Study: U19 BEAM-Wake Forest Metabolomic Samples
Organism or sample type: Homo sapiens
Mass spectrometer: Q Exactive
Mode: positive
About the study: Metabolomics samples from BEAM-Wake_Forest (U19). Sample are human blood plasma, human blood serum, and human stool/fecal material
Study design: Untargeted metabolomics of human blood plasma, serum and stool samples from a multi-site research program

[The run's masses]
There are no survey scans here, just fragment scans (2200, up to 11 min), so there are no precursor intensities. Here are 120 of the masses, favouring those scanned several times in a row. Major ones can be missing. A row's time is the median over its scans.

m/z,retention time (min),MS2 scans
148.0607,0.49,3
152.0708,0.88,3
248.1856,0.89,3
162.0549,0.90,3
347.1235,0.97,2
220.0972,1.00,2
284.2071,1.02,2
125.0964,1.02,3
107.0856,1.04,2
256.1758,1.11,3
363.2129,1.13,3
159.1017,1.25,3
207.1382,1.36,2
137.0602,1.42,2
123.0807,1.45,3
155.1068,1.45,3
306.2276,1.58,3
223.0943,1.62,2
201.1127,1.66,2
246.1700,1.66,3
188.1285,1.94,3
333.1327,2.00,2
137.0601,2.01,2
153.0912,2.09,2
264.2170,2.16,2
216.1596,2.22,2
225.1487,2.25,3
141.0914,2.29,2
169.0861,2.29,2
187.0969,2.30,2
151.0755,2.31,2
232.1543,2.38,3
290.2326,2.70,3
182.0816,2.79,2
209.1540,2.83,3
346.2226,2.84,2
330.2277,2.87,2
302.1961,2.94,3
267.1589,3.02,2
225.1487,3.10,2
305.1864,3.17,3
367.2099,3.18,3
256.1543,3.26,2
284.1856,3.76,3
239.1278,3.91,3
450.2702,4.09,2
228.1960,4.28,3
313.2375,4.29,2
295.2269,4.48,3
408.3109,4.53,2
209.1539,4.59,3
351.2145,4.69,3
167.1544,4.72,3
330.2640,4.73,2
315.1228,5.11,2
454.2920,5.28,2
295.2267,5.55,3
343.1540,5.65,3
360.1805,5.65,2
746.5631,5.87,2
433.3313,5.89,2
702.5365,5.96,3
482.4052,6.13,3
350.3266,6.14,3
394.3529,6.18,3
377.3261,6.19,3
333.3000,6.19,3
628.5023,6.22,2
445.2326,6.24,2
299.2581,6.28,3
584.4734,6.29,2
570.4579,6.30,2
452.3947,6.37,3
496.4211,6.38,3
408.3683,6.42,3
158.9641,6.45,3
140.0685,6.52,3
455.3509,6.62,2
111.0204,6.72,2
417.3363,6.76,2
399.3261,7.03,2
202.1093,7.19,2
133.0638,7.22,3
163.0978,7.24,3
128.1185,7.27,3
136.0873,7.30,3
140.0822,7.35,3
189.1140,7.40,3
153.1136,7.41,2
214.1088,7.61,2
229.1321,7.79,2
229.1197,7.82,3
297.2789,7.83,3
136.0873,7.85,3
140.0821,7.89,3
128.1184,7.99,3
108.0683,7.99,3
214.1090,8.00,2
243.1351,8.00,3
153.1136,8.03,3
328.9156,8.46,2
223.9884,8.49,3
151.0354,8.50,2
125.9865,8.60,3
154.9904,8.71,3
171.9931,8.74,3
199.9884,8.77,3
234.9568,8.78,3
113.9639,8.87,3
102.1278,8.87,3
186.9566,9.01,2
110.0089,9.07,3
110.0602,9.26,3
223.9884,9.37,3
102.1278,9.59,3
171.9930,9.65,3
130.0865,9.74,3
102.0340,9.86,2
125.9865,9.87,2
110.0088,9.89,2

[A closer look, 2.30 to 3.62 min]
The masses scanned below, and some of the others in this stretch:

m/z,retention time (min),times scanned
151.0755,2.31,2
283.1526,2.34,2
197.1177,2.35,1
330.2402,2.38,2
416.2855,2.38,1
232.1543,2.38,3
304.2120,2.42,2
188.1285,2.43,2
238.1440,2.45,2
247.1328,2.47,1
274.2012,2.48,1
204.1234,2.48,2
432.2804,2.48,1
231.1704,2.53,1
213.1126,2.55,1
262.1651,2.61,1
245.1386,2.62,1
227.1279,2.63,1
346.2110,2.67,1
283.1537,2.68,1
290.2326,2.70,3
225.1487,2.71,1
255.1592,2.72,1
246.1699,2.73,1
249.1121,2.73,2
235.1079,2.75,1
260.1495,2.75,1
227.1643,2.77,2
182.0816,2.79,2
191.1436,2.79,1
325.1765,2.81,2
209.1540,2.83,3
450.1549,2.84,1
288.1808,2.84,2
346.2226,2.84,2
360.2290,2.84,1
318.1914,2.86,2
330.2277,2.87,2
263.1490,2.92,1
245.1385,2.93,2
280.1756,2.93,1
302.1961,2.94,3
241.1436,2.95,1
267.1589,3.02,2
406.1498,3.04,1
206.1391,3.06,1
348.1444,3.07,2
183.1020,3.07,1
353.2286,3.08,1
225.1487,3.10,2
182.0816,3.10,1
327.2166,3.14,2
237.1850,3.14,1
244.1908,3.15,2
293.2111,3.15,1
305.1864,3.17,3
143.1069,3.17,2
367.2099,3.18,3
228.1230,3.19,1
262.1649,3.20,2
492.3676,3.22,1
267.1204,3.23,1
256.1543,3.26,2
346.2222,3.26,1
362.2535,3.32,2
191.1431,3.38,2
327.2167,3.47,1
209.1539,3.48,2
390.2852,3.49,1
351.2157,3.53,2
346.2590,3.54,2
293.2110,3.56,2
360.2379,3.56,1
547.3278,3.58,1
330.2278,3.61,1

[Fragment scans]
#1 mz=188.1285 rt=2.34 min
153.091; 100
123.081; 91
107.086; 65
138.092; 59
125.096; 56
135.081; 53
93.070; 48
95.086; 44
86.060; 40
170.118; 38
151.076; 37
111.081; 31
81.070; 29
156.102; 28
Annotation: The ion is C9H18NO3+.
Annotated peaks:
81.070 C6H9+
93.070 C7H9+
95.086 C7H11+ loss of C2H7NO3
107.086 C8H11+
111.081 C7H11O+ loss of C2H7NO2
123.081 C8H11O+
125.096 C8H13O+ loss of CH5NO2
135.081 C9H11O+ loss of 2 H2O + NH3
153.091 C9H13O2+ loss of H2O + NH3
156.102 C8H14NO2+ loss of CH4O
170.118 C9H16NO2+ loss of H2O

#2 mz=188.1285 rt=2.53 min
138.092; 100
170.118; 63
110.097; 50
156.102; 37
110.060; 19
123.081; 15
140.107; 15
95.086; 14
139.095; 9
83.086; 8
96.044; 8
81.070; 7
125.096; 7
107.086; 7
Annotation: Ion C9H18NO3+, likely [M+H]+ of C9H17NO3; structure open.
Annotated peaks:
81.070 C6H9+
83.086 C6H11+
95.086 C7H11+ loss of C2H7NO3
96.044 C5H6NO+
107.086 C8H11+
110.060 C6H8NO+
110.097 C7H12N+ loss of C2H6O3
123.081 C8H11O+
125.096 C8H13O+ loss of CH5NO2
138.092 C8H12NO+
140.107 C8H14NO+ loss of CH4O2
156.102 C8H14NO2+ loss of CH4O
170.118 C9H16NO2+ loss of H2O

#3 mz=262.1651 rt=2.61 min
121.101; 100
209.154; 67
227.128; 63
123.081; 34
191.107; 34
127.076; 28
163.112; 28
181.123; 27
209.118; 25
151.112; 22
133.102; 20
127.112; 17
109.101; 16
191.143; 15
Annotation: Ion C12H24NO5+, likely [M+NH4]+ of C12H20O5; structure open.
Annotated peaks:
109.101 C8H13+
121.101 C9H13+
123.081 C8H11O+
127.076 C7H11O2+
127.112 C8H15O+
133.102 C10H13+
151.112 C10H15O+
163.112 C11H15O+
181.123 C11H17O2+
191.107 C12H15O2+
209.118 C12H17O3+ loss of 2 H2O + NH3
227.128 C12H19O4+ loss of H2O + NH3

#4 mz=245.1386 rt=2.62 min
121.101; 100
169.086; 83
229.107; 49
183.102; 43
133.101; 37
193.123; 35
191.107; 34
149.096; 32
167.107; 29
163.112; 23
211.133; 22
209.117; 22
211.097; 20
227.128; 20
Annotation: Comes out with scan 3, and the two masses fit one molecule, C12H20O5, as [M+NH4]+ there and [M+H]+ here. The ion is then C12H21O5+.
Annotated peaks:
121.101 C9H13+
133.101 C10H13+
149.096 C10H13O+
163.112 C11H15O+
167.107 C10H15O2+ loss of C2H6O3
169.086 C9H13O3+ loss of C3H8O2
183.102 C10H15O3+ loss of C2H6O2
191.107 C12H15O2+ loss of 3 H2O
209.117 C12H17O3+ loss of 2 H2O
211.097 C11H15O4+
227.128 C12H19O4+ loss of H2O
229.107 C11H17O5+ loss of CH4

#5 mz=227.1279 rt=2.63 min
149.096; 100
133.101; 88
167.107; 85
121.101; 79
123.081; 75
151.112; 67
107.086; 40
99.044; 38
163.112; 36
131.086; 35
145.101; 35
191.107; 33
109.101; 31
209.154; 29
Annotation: Elutes with scan 3, and together they fit one molecule, C12H20O5, as [M+NH4]+ there and [M+H-H2O]+ here. That would make the ion C12H19O4+.
Annotated peaks:
99.044 C5H7O2+
107.086 C8H11+
109.101 C8H13+
121.101 C9H13+
123.081 C8H11O+
131.086 C10H11+
133.101 C10H13+ loss of C2H6O4
145.101 C11H13+
149.096 C10H13O+ loss of C2H6O3
151.112 C10H15O+ loss of C2H4O3
163.112 C11H15O+ loss of CH2O2 + H2O
167.107 C10H15O2+ loss of C2H4O2
191.107 C12H15O2+ loss of 2 H2O

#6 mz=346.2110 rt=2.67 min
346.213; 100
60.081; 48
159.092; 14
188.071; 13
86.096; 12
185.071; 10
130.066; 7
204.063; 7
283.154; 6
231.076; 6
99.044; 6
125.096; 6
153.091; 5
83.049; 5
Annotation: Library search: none. Formula: undetermined. Fragments with one fitting formula: 159.092 C10H11N2+, 153.091 C9H13O2+, 130.066 C9H8N+, 125.096 C8H13O+, 99.044 C5H7O2+, 86.096 C5H12N+, 83.049 C5H7O+, 60.081 C3H10N+. Commonly read as 159.092 (tryptophan immonium), 130.066 (indole methylene), 86.096 (leucine or isoleucine immonium), though other structures fit.

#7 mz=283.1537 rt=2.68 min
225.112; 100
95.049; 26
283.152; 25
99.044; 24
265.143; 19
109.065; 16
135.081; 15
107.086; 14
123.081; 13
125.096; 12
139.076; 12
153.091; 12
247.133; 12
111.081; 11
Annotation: Best ion formula, uncertain: C15H23O5+.
Annotated peaks:
95.049 C6H7O+
99.044 C5H7O2+
107.086 C8H11+
109.065 C7H9O+
111.081 C7H11O+
123.081 C8H11O+
125.096 C8H13O+
135.081 C9H11O+
139.076 C8H11O2+
153.091 C9H13O2+
225.112 C12H17O4+ loss of C3H6O
247.133 C15H19O3+ loss of 2 H2O
265.143 C15H21O4+ loss of H2O
283.152 C15H23O5+ (precursor)

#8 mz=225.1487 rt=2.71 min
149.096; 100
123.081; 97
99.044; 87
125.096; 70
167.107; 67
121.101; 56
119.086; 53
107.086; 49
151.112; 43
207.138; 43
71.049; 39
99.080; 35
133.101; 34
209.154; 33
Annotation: The ion is C13H21O3+.
Annotated peaks:
71.049 C4H7O+
99.044 C5H7O2+
99.080 C6H11O+
107.086 C8H11+
119.086 C9H11+
121.101 C9H13+
123.081 C8H11O+
125.096 C8H13O+
133.101 C10H13+ loss of C3H8O3
149.096 C10H13O+ loss of C3H8O2
151.112 C10H15O+ loss of C3H6O2
167.107 C10H15O2+ loss of C3H6O
207.138 C13H19O2+ loss of H2O

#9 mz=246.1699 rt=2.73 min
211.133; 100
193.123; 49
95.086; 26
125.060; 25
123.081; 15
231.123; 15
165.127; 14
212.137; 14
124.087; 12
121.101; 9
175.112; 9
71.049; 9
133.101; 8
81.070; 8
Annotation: Ion C12H24NO4+, likely [M+NH4]+ of C12H20O4; structure open.
Annotated peaks:
71.049 C4H7O+
81.070 C6H9+
95.086 C7H11+
121.101 C9H13+
123.081 C8H11O+
125.060 C7H9O2+
133.101 C10H13+
165.127 C11H17O+
175.112 C12H15O+
193.123 C12H17O2+ loss of 2 H2O + NH3
211.133 C12H19O3+ loss of H2O + NH3

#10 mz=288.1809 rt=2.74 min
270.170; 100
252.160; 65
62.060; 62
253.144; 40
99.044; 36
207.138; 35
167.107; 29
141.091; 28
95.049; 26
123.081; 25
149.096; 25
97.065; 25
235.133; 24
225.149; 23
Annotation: The ion is C14H26NO5+.
Annotated peaks:
62.060 C2H8NO+
95.049 C6H7O+
97.065 C6H9O+
99.044 C5H7O2+
123.081 C8H11O+
141.091 C8H13O2+
149.096 C10H13O+
167.107 C10H15O2+
207.138 C13H19O2+
225.149 C13H21O3+ loss of CH5NO2
235.133 C14H19O3+ loss of 2 H2O + NH3
252.160 C14H22NO3+ loss of 2 H2O
253.144 C14H21O4+ loss of H2O + NH3
270.170 C14H24NO4+ loss of H2O

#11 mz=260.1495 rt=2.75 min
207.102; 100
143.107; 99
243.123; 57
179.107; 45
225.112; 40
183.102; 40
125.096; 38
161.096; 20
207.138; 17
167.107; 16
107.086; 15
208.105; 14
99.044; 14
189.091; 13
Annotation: Ion C12H22NO5+, likely [M+NH4]+ of C12H18O5; structure open.
Annotated peaks:
99.044 C5H7O2+
107.086 C8H11+
125.096 C8H13O+
143.107 C8H15O2+
161.096 C11H13O+
167.107 C10H15O2+ loss of C2H7NO3
179.107 C11H15O2+
183.102 C10H15O3+ loss of C2H7NO2
189.091 C12H13O2+
207.102 C12H15O3+ loss of 2 H2O + NH3
225.112 C12H17O4+ loss of H2O + NH3
243.123 C12H19O5+ loss of NH3

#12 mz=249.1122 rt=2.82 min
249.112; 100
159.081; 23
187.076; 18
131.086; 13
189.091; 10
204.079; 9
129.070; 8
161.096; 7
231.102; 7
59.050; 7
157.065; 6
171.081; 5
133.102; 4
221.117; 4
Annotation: The ion is C14H17O4+.
Annotated peaks:
59.050 C3H7O+
129.070 C10H9+
131.086 C10H11+
133.102 C10H13+
157.065 C11H9O+ loss of C3H8O3
159.081 C11H11O+ loss of C3H6O3
161.096 C11H13O+ loss of C3H4O3
171.081 C12H11O+ loss of C2H6O3
187.076 C12H11O2+ loss of C2H6O2
189.091 C12H13O2+ loss of C2H4O2
204.079 C12H12O3+•
221.117 C13H17O3+ loss of CO
231.102 C14H15O3+ loss of H2O
249.112 C14H17O4+ (precursor)

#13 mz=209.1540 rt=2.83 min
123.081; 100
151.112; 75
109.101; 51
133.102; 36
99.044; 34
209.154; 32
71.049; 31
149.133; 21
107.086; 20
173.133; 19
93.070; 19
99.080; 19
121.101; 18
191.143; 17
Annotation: The ion is C13H21O2+.
Annotated peaks:
71.049 C4H7O+
93.070 C7H9+
99.044 C5H7O2+
99.080 C6H11O+
107.086 C8H11+
109.101 C8H13+
121.101 C9H13+ loss of C4H8O2
123.081 C8H11O+ loss of C5H10O
133.102 C10H13+ loss of C3H8O2
149.133 C11H17+ loss of C2H4O2
151.112 C10H15O+ loss of C3H6O
173.133 C13H17+ loss of 2 H2O
191.143 C13H19O+ loss of H2O
209.154 C13H21O2+ (precursor)

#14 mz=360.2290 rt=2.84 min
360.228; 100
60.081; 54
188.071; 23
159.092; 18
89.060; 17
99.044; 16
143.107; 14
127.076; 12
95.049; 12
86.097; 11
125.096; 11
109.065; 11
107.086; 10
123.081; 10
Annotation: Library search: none. Ranked ion formulas (unconfirmed): C20H30N3O3+ 0.09. Fragments with one fitting formula: 159.092 C10H11N2+, 143.107 C8H15O2+, 127.076 C7H11O2+, 125.096 C8H13O+, 123.081 C8H11O+, 109.065 C7H9O+, 107.086 C8H11+, 99.044 C5H7O2+, 95.049 C6H7O+, 89.060 C4H9O2+, 86.097 C5H12N+, 60.081 C3H10N+. Commonly read as 159.092 (tryptophan immonium), 89.060 (polyethylene glycol unit), 86.097 (leucine or isoleucine immonium), though other structures fit.

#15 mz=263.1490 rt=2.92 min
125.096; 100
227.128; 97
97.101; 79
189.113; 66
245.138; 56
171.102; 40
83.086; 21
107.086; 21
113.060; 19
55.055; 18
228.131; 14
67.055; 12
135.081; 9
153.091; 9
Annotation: C12H22O6, [M+H]+: MG 9:1;O2 or an isomer (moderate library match). Class: monoacylglycerol.
Annotated peaks:
55.055 C4H7+
67.055 C5H7+
83.086 C6H11+
97.101 C7H13+
107.086 C8H11+
125.096 C8H13O+
135.081 C9H11O+
153.091 C9H13O2+
171.102 C9H15O3+ loss of C3H8O3
189.113 C9H17O4+ loss of C3H6O2
227.128 C12H19O4+ loss of 2 H2O
245.138 C12H21O5+ loss of H2O

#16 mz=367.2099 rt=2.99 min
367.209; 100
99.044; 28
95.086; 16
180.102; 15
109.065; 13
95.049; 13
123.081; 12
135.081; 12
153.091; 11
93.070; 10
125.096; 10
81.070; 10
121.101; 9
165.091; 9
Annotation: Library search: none. Formula: undetermined. Fragments with one fitting formula: 153.091 C9H13O2+, 135.081 C9H11O+, 125.096 C8H13O+, 123.081 C8H11O+, 121.101 C9H13+, 109.065 C7H9O+, 99.044 C5H7O2+, 95.086 C7H11+, 95.049 C6H7O+, 93.070 C7H9+, 81.070 C6H9+.

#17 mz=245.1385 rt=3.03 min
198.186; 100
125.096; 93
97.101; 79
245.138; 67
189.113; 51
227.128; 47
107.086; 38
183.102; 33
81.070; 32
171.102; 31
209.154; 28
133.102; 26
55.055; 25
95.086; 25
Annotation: Appears at about the same time as scan 15, and the two masses fit one molecule, C12H22O6, as [M+H]+ there and [M+H-H2O]+ here. From this scan alone: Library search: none. Formula: undetermined. Mass differences fit H2O to 227.128. Fragments with one fitting formula: 171.102 C9H15O3+, 125.096 C8H13O+, 107.086 C8H11+, 97.101 C7H13+, 95.086 C7H11+, 81.070 C6H9+, 55.055 C4H7+.

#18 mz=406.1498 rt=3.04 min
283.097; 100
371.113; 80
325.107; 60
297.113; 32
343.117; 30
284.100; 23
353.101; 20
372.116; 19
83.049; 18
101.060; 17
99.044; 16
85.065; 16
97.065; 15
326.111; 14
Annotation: Ion C20H24NO8+, likely [M+NH4]+ of C20H20O8; structure open.
Annotated peaks:
83.049 C5H7O+
85.065 C5H9O+
97.065 C6H9O+
99.044 C5H7O2+
101.060 C5H9O2+
283.097 C17H15O4+
297.113 C18H17O4+
325.107 C19H17O5+
343.117 C19H19O6+ loss of CH5NO2
353.101 C20H17O6+ loss of 2 H2O + NH3
371.113 C20H19O7+ loss of H2O + NH3

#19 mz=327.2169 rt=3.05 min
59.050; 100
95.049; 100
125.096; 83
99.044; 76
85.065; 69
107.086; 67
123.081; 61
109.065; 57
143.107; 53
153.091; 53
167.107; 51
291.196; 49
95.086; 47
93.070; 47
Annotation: Ion C18H31O5+, likely [M+H]+ of C18H30O5; structure open.
Annotated peaks:
59.050 C3H7O+
85.065 C5H9O+
93.070 C7H9+
95.049 C6H7O+
95.086 C7H11+
99.044 C5H7O2+
107.086 C8H11+
109.065 C7H9O+
123.081 C8H11O+
125.096 C8H13O+
143.107 C8H15O2+
153.091 C9H13O2+
167.107 C10H15O2+
291.196 C18H27O3+ loss of 2 H2O

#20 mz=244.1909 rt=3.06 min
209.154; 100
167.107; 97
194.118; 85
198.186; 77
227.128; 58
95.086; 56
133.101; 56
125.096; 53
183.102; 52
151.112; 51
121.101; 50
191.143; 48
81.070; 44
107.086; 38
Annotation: Best ion formula, uncertain: C13H26NO3+.
Annotated peaks:
81.070 C6H9+
95.086 C7H11+
107.086 C8H11+
121.101 C9H13+
125.096 C8H13O+
133.101 C10H13+
151.112 C10H15O+
167.107 C10H15O2+
191.143 C13H19O+ loss of 2 H2O + NH3
198.186 C12H24NO+ loss of CH2O2
209.154 C13H21O2+ loss of H2O + NH3

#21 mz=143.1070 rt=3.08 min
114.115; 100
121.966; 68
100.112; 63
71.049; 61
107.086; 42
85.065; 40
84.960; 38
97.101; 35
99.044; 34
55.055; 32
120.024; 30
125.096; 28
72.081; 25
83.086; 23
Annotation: Best ion formula, uncertain: C8H15O2+.

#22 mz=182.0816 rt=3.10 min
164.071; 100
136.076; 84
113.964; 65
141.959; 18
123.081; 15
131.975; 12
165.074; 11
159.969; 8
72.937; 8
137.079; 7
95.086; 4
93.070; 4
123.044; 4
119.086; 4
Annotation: Ion C9H12NO3+, likely [M+H]+ of C9H11NO3; structure open.
Annotated peaks:
93.070 C7H9+ loss of C2H3NO3
95.086 C7H11+ loss of C2HNO3
123.081 C8H11O+ loss of CHNO2
136.076 C8H10NO+ loss of CH2O2
164.071 C9H10NO2+ loss of H2O

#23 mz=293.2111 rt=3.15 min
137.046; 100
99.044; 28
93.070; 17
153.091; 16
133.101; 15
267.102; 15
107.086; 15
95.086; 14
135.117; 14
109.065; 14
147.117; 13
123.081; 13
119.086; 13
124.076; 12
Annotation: The ion is C18H29O3+. This scan alone may not settle the call.
Annotated peaks:
93.070 C7H9+
95.086 C7H11+
99.044 C5H7O2+
107.086 C8H11+
109.065 C7H9O+
119.086 C9H11+
123.081 C8H11O+
133.101 C10H13+
135.117 C10H15+
147.117 C11H15+
153.091 C9H13O2+

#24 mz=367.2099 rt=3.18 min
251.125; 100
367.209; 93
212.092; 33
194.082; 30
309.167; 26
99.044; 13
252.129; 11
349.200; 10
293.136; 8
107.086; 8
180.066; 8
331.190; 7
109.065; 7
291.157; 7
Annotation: Best ion formula, uncertain: C18H32NaO6+. This scan alone may not settle the call.
Annotated peaks:
99.044 C5H7O2+
107.086 C8H11+
109.065 C7H9O+
251.125 C12H20NaO4+
291.157 C15H24NaO4+ loss of C3H8O2
293.136 C14H22NaO5+ loss of C4H10O
309.167 C15H26NaO5+ loss of C3H6O
367.209 C18H32NaO6+ (precursor)

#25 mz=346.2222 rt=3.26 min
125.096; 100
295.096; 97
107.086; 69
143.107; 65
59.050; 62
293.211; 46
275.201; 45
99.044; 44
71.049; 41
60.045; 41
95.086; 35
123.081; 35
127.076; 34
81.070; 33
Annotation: The ion is C17H32NO6+. This scan alone may not settle the call.
Annotated peaks:
59.050 C3H7O+
71.049 C4H7O+
81.070 C6H9+
95.086 C7H11+
99.044 C5H7O2+
107.086 C8H11+
123.081 C8H11O+
125.096 C8H13O+
127.076 C7H11O2+
143.107 C8H15O2+

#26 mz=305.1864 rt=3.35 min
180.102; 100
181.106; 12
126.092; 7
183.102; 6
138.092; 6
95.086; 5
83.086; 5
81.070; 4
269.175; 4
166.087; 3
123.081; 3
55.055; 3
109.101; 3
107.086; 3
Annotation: Best ion formula, uncertain: C17H25N2O3+. This scan alone may not settle the call.
Annotated peaks:
83.086 C6H11+
95.086 C7H11+
126.092 C7H12NO+
138.092 C8H12NO+
180.102 C10H14NO2+
183.102 C10H15O3+

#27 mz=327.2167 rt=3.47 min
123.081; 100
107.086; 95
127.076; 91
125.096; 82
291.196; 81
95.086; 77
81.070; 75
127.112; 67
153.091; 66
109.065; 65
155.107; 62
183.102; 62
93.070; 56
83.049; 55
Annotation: Ion C18H31O5+, likely [M+H]+ of C18H30O5; structure open.
Annotated peaks:
81.070 C6H9+
83.049 C5H7O+
93.070 C7H9+
95.086 C7H11+
107.086 C8H11+
109.065 C7H9O+
123.081 C8H11O+
125.096 C8H13O+
127.076 C7H11O2+
127.112 C8H15O+
153.091 C9H13O2+
155.107 C9H15O2+
183.102 C10H15O3+
291.196 C18H27O3+ loss of 2 H2O

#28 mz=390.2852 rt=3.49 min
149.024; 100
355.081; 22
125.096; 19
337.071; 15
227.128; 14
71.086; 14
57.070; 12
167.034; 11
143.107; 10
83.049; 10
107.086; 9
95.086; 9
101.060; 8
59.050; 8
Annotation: The ion is C20H40NO6+.
Annotated peaks:
57.070 C4H9+
59.050 C3H7O+
71.086 C5H11+
83.049 C5H7O+
95.086 C7H11+
101.060 C5H9O2+
107.086 C8H11+
125.096 C8H13O+
143.107 C8H15O2+
149.024 C8H5O3+
167.034 C8H7O4+

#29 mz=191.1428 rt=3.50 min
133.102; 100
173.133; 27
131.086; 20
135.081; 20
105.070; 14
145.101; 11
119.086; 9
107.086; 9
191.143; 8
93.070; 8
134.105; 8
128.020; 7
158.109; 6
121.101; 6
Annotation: The ion is C13H19O+.
Annotated peaks:
93.070 C7H9+ loss of C6H10O
105.070 C8H9+ loss of C5H10O
107.086 C8H11+ loss of C5H8O
119.086 C9H11+ loss of C4H8O
121.101 C9H13+ loss of C4H6O
131.086 C10H11+ loss of C3H8O
133.102 C10H13+ loss of C3H6O
135.081 C9H11O+ loss of C4H8
145.101 C11H13+ loss of C2H6O
173.133 C13H17+ loss of H2O
191.143 C13H19O+ (precursor)

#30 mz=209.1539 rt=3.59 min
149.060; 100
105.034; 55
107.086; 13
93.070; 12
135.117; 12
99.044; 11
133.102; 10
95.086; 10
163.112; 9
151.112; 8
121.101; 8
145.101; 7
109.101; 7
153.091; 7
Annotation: Ion C13H21O2+, likely [M+H]+ of C13H20O2; structure open.
Annotated peaks:
93.070 C7H9+
95.086 C7H11+
99.044 C5H7O2+
105.034 C7H5O+
107.086 C8H11+
109.101 C8H13+
121.101 C9H13+ loss of C4H8O2
133.102 C10H13+ loss of C3H8O2
135.117 C10H15+ loss of C3H6O2
145.101 C11H13+
151.112 C10H15O+ loss of C3H6O
153.091 C9H13O2+ loss of C4H8
163.112 C11H15O+ loss of C2H6O
Structure candidates for C13H20O2 [M+H]+, most likely first:
CC(=O)C=CC12OC1(C)CCCC2(C)C, p=0.13
CC1=CC(=O)CC(C)(C)C1C=CC(C)O, p=0.06
none of these, p=0.81

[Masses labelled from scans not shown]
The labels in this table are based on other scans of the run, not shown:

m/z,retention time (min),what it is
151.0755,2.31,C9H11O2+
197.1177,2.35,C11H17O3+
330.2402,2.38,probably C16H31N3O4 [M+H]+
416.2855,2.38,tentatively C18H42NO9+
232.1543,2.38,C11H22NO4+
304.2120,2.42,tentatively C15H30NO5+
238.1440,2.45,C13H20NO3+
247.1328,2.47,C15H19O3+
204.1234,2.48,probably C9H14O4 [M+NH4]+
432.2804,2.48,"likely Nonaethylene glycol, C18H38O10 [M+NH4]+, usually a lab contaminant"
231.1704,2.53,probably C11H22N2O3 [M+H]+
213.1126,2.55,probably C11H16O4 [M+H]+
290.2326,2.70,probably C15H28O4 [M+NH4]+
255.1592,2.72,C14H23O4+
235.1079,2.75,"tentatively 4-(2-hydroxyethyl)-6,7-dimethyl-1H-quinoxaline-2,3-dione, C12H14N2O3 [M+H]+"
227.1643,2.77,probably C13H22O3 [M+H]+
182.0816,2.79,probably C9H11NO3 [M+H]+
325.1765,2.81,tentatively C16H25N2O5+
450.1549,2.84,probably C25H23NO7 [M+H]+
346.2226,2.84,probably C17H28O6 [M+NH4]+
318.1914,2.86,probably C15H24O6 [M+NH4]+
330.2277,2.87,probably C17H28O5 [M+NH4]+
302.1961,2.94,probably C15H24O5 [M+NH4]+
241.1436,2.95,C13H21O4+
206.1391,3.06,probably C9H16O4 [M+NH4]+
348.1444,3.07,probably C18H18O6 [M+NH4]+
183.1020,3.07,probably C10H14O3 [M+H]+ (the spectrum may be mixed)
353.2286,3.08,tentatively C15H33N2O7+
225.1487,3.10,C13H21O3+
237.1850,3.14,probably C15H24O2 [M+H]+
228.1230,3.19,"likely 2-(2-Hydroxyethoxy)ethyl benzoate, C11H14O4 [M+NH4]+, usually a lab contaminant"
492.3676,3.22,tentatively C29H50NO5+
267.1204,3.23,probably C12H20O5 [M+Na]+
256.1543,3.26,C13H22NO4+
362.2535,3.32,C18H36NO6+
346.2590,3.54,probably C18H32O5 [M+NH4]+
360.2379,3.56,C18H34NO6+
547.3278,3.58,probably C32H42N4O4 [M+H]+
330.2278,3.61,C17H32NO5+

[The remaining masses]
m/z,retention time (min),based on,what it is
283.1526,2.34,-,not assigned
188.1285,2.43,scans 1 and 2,probably C9H17NO3 [M+H]+
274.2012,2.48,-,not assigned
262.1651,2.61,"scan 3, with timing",probably [M+NH4]+ of the molecule that gives 245.1386 (C12H20O5)
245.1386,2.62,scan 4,probably C12H20O5 [M+H]+
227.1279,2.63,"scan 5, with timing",probably [M+H-H2O]+ of the molecule that gives 245.1386 (C12H20O5)
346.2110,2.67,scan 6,not assigned
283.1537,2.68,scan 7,tentatively C15H23O5+
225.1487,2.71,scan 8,C13H21O3+
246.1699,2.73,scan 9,probably C12H20O4 [M+NH4]+
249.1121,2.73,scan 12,C14H17O4+
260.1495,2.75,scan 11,probably C12H18O5 [M+NH4]+
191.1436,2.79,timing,probably [M+H-2H2O]+ of the molecule that gives 227.1643 (C13H22O3)
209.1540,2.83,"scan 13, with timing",probably [M+H-H2O]+ of the molecule that gives 227.1643 (C13H22O3)
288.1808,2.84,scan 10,C14H26NO5+
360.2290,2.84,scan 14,not assigned
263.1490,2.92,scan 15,"tentatively MG 9:1;O2 or an isomer, C12H22O6 [M+H]+"
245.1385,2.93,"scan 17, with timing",probably [M+H-H2O]+ of the molecule that gives 263.1490 (tentatively MG 9:1;O2 or an isomer)
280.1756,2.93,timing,probably [M+NH4]+ of the molecule that gives 263.1490 (tentatively MG 9:1;O2 or an isomer)
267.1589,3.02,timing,probably [M+H-H2O]+ of the molecule that gives 302.1961 (C15H24O5)
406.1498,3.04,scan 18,probably C20H20O8 [M+NH4]+
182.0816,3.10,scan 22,probably C9H11NO3 [M+H]+
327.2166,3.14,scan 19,probably C18H30O5 [M+H]+
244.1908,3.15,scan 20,tentatively C13H26NO3+
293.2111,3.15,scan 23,probably C18H29O3+
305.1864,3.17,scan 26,tentatively C17H25N2O3+
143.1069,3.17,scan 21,tentatively C8H15O2+
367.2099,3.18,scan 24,tentatively C18H32NaO6+
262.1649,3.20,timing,probably [M+NH4]+ of the molecule that gives 267.1204 (C12H20O5)
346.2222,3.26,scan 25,probably C17H32NO6+
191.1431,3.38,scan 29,C13H19O+
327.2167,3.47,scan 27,probably C18H30O5 [M+H]+
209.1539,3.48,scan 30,probably C13H20O2 [M+H]+
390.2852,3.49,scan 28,C20H40NO6+
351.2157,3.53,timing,probably [M+Na]+ of the molecule that gives 346.2590 (C18H32O5)
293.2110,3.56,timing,probably [M+H-2H2O]+ of the molecule that gives 346.2590 (C18H32O5)

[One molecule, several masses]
- At 2.62 min, 3 masses probably come from one molecule, C12H20O5: 245.1386 [M+H]+, 262.1651 [M+NH4]+ and 227.1279 [M+H-H2O]+.
- At 2.77 min, 3 masses probably come from one molecule, C13H22O3: 227.1643 [M+H]+, 209.1540 [M+H-H2O]+ and 191.1436 [M+H-2H2O]+.
- At 2.92 min, 3 masses probably come from one molecule, tentatively MG 9:1;O2 or an isomer (C12H22O6): 263.1490 [M+H]+, 280.1756 [M+NH4]+ and 245.1385 [M+H-H2O]+.
- At 2.94 min, 2 masses probably come from one molecule, C15H24O5: 302.1961 [M+NH4]+ and 267.1589 [M+H-H2O]+.
- At 3.23 min, 2 masses probably come from one molecule, C12H20O5: 267.1204 [M+Na]+ and 262.1649 [M+NH4]+.
- At 3.54 min, 3 masses probably come from one molecule, C18H32O5: 346.2590 [M+NH4]+, 351.2157 [M+Na]+ and 293.2110 [M+H-2H2O]+.